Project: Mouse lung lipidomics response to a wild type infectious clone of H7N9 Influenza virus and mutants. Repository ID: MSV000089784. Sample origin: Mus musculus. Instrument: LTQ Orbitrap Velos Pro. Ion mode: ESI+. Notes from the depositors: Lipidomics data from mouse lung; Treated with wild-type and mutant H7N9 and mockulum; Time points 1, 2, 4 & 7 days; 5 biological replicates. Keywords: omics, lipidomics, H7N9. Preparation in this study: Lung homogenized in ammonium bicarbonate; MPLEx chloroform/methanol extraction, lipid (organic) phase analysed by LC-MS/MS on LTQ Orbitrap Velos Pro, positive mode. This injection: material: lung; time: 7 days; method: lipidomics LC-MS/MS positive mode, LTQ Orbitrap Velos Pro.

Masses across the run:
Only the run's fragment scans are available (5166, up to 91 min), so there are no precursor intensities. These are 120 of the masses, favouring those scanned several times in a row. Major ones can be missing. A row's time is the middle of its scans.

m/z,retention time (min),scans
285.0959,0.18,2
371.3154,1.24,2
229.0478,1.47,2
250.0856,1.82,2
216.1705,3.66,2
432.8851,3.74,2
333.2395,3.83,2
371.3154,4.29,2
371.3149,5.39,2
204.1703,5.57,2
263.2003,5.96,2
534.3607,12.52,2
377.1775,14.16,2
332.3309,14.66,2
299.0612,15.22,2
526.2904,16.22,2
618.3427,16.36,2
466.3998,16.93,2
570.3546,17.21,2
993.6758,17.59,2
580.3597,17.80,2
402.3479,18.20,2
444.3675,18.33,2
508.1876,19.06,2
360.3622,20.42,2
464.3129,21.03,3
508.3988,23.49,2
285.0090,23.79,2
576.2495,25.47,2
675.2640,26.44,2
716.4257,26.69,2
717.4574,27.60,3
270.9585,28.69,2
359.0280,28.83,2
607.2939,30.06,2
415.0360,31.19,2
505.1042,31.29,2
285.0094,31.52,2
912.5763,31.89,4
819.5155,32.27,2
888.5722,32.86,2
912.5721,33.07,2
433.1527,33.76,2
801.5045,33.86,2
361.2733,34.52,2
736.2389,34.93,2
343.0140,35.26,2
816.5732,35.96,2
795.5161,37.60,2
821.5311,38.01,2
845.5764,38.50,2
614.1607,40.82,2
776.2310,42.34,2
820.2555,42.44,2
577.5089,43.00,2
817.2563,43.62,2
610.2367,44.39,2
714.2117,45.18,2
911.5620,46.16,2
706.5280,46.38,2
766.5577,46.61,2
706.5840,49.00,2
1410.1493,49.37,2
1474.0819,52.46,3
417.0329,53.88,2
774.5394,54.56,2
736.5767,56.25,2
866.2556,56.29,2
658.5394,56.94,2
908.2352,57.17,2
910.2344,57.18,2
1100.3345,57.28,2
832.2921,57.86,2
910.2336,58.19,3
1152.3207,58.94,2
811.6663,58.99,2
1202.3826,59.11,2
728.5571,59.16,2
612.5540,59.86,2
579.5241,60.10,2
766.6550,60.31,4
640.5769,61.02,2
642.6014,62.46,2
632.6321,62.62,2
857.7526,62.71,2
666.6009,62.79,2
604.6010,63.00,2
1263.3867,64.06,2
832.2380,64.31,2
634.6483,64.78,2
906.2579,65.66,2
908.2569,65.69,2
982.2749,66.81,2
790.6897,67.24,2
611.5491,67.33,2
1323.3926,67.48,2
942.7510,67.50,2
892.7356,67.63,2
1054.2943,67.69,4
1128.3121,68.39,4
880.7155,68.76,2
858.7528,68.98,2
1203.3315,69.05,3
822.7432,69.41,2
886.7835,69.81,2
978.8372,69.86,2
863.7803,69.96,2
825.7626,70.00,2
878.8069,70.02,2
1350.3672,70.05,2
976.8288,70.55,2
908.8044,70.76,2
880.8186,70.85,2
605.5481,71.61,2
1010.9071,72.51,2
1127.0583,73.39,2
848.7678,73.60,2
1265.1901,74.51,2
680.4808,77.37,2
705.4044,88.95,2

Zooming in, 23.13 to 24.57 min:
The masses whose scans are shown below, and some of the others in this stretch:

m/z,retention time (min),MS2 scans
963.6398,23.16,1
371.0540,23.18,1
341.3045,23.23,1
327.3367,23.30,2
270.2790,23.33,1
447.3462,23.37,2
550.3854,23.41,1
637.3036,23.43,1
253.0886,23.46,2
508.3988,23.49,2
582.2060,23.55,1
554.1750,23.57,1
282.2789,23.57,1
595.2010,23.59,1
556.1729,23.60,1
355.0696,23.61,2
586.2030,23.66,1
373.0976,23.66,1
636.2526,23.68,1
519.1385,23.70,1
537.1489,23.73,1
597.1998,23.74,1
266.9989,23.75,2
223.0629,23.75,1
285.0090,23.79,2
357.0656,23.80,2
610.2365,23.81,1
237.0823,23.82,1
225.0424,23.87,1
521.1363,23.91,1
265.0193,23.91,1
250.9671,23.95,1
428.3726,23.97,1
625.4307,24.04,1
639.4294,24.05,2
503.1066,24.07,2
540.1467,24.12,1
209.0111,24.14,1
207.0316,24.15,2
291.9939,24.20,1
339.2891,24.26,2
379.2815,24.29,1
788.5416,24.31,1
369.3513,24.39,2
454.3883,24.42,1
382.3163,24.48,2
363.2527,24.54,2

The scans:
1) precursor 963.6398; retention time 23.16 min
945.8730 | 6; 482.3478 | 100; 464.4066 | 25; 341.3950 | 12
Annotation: Probably LPE 18:0, C23H48NO7P, as [2M+H]+. This ion alone may not settle the call. Confidence 0.75.
Peaks:
- 482.3478: C27H48NO6+

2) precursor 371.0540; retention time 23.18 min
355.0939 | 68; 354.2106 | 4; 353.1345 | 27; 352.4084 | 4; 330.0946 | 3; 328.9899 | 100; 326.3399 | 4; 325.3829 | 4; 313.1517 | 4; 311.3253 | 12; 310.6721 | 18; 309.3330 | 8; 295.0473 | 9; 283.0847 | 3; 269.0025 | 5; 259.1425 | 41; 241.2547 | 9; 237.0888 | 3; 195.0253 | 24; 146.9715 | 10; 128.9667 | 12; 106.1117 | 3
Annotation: Reads as metal adduct ion. A better scan would help confirm this. Confidence 0.76.

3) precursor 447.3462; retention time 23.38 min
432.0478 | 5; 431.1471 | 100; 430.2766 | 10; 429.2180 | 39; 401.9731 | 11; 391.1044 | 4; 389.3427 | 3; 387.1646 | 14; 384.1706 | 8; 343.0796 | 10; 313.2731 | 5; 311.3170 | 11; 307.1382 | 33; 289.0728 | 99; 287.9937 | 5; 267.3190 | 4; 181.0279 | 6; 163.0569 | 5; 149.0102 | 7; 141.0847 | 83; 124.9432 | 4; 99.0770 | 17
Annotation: Tentative composition C28H47O4+. Some main peaks are unassigned, so the spectrum may be mixed.

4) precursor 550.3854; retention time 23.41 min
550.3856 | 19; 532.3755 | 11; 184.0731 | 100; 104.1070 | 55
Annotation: [M+H]+ of LPC 20:1, C28H56NO7P (rule-based lipid annotation). Double-bond position and branching are not determined.
Peaks:
- 104.1070: C5H14NO+
- 184.0731: C5H15NO4P+
- 532.3755: C28H55NO6P+
- 550.3856: precursor

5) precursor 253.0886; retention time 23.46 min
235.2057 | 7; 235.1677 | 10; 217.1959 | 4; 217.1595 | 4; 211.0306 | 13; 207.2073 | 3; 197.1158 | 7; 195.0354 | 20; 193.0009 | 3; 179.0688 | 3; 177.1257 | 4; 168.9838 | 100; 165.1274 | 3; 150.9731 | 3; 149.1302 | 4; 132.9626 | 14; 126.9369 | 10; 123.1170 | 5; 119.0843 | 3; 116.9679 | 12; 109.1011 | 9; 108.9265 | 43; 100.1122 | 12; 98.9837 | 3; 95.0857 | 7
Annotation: Small ions: 123.1170 C9H15+, 109.1011 C8H13+, 95.0857 C7H11+.

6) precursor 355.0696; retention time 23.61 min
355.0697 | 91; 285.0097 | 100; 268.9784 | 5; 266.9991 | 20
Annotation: Reads as siloxane background ion. Confidence 0.95.

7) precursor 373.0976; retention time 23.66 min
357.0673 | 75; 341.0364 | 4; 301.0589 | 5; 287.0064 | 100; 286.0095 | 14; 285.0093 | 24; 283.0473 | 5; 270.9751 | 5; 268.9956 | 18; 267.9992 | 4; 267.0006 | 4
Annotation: Tentative formulas, best first: C13H17N4O9+ 0.09.

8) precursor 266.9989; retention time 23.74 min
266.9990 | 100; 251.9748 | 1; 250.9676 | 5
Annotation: Reads as inorganic or metal-containing ion. A better scan would help confirm this. Confidence 0.78.

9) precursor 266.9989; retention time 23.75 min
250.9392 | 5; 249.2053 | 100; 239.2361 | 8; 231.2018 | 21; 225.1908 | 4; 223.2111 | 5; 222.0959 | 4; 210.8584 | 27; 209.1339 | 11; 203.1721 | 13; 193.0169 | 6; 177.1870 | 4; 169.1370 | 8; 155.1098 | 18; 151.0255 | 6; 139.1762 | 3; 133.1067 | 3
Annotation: Reads as inorganic or metal-containing ion. A better scan would help confirm this. Confidence 0.77.

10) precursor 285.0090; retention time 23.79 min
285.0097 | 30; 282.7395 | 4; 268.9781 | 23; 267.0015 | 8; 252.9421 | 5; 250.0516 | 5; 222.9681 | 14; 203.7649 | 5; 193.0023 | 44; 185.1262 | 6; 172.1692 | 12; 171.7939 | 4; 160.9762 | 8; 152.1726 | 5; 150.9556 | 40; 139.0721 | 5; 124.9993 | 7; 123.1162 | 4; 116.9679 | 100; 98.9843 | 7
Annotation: Reads as inorganic or metal-containing ion. Confidence 0.80.

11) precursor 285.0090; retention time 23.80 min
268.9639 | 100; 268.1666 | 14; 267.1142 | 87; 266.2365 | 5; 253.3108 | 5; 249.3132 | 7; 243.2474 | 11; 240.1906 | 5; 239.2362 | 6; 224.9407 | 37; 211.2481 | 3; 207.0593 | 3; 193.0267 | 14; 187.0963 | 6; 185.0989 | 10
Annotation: Reads as inorganic or metal-containing ion. A better scan would help confirm this. Confidence 0.78.

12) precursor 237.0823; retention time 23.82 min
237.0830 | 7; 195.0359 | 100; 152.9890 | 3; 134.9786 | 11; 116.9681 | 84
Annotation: Reads as inorganic or metal-containing ion. Confidence 0.93.

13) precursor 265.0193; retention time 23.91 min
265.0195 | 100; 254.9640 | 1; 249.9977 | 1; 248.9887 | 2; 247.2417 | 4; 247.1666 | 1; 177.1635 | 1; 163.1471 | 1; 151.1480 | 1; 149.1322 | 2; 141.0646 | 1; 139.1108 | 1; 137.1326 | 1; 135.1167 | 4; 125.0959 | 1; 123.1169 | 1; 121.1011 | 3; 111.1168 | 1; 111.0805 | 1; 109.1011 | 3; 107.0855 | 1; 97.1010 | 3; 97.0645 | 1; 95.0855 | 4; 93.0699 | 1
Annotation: No confident match or formula.

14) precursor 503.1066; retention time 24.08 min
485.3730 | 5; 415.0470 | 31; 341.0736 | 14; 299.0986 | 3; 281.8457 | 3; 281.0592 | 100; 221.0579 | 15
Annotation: Reads as siloxane background ion. A better scan would help confirm this. Confidence 0.93.

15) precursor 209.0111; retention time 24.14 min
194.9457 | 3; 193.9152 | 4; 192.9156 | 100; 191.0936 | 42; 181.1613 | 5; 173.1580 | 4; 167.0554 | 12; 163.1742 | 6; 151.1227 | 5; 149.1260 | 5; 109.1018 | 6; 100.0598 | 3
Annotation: Unassigned.

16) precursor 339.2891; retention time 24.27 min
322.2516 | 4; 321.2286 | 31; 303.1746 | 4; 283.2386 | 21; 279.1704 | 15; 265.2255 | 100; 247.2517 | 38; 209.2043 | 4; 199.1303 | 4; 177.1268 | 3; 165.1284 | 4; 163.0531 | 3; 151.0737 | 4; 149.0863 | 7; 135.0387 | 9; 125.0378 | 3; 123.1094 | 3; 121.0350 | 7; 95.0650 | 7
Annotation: Composition C21H39O3+; not identified further. A better scan would help confirm this. Some main peaks are unassigned, so the spectrum may be mixed.

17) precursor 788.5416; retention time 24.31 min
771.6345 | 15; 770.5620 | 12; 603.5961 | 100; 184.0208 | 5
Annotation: Tentative composition C42H79NO10P+. Confidence 0.64.

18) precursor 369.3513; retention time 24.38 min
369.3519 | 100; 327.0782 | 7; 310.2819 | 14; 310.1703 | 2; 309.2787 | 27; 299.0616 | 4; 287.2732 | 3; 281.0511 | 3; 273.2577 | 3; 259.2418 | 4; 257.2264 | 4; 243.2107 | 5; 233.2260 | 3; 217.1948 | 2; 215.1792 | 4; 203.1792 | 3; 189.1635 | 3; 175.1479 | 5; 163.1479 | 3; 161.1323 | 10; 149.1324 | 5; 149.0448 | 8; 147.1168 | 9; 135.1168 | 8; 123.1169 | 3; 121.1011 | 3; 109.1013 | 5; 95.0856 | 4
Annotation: Small ions: 163.1479 C12H19+, 161.1323 C12H17+, 149.1324 C11H17+, 147.1168 C11H15+, 135.1168 C10H15+, 123.1169 C9H15+, 121.1011 C9H13+, 109.1013 C8H13+, 95.0856 C7H11+.

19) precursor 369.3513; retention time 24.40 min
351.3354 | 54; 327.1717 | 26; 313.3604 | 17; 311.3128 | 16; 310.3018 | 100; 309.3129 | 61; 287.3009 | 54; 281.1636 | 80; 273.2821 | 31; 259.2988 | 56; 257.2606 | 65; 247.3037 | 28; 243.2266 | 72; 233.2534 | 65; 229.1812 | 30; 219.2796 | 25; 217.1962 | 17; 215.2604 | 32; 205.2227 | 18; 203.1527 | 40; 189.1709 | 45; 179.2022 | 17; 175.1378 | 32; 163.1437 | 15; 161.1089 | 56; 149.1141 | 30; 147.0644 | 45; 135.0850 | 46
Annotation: Tentative composition C27H45+. A better scan would help confirm this. Some main peaks are unassigned, so the spectrum may be mixed.

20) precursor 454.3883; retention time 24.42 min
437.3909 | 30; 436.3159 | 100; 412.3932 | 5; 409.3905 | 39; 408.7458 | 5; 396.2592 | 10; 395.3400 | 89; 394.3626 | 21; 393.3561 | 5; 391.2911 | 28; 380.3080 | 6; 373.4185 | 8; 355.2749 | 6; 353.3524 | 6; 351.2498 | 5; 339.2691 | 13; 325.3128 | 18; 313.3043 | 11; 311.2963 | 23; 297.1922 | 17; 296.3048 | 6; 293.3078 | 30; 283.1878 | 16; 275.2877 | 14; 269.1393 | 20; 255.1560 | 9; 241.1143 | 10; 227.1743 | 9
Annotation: Tentative composition C27H52NO4+.

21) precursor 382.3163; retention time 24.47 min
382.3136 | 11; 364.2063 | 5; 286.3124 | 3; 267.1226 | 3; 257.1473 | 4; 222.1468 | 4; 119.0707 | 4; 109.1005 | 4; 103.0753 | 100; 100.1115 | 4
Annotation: Small ions: 103.0753 C5H11O2+.

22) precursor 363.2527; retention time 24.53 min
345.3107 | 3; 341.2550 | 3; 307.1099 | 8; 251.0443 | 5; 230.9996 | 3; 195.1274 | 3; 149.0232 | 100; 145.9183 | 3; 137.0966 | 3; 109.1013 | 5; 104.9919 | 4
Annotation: Small ions: 109.1013 C8H13+. Tentative formulas, best first: C22H35O4+ 0.50.

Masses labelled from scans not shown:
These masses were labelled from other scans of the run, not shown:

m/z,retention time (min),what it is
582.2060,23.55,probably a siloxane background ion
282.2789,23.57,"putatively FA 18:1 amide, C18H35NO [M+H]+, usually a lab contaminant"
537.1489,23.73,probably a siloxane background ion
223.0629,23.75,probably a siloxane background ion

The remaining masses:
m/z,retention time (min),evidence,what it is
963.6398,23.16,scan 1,"likely LPE 18:0, C23H48NO7P [2M+H]+"
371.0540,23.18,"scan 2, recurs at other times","probably a metal adduct ion (perhaps background, or a peak's tail)"
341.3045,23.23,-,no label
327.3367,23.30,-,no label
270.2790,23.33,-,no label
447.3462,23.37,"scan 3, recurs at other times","tentatively C28H47O4+ (the spectrum may be mixed) (perhaps background, or a peak's tail)"
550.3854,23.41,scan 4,"LPC 20:1, C28H56NO7P [M+H]+"
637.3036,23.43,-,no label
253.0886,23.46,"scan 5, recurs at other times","no label (perhaps background, or a peak's tail)"
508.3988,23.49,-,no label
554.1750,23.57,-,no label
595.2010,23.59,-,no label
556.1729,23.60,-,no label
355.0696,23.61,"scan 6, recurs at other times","probably a siloxane background ion (perhaps background, or a peak's tail)"
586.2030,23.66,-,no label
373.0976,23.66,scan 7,no label
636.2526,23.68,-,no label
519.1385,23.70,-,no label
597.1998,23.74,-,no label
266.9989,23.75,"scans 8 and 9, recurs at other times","probably an inorganic or metal-containing ion (perhaps background, or a peak's tail)"
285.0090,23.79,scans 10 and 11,probably an inorganic or metal-containing ion
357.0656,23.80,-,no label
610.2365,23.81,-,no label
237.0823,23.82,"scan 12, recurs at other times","probably an inorganic or metal-containing ion (perhaps background, or a peak's tail)"
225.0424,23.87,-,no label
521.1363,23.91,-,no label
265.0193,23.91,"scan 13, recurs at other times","no label (perhaps background, or a peak's tail)"
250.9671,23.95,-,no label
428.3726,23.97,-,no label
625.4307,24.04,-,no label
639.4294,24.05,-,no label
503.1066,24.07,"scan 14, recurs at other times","probably a siloxane background ion (perhaps background, or a peak's tail)"
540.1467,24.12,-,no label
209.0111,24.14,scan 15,no label
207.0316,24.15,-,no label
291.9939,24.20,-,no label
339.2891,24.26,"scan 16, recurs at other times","probably C21H39O3+ (the spectrum may be mixed) (perhaps background, or a peak's tail)"
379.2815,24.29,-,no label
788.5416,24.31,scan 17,tentatively C42H79NO10P+
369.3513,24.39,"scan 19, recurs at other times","tentatively C27H45+ (the spectrum may be mixed) (perhaps background, or a peak's tail)"
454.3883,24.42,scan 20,tentatively C27H52NO4+
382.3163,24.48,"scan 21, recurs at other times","no label (perhaps background, or a peak's tail)"
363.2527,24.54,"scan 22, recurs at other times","no label (perhaps background, or a peak's tail)"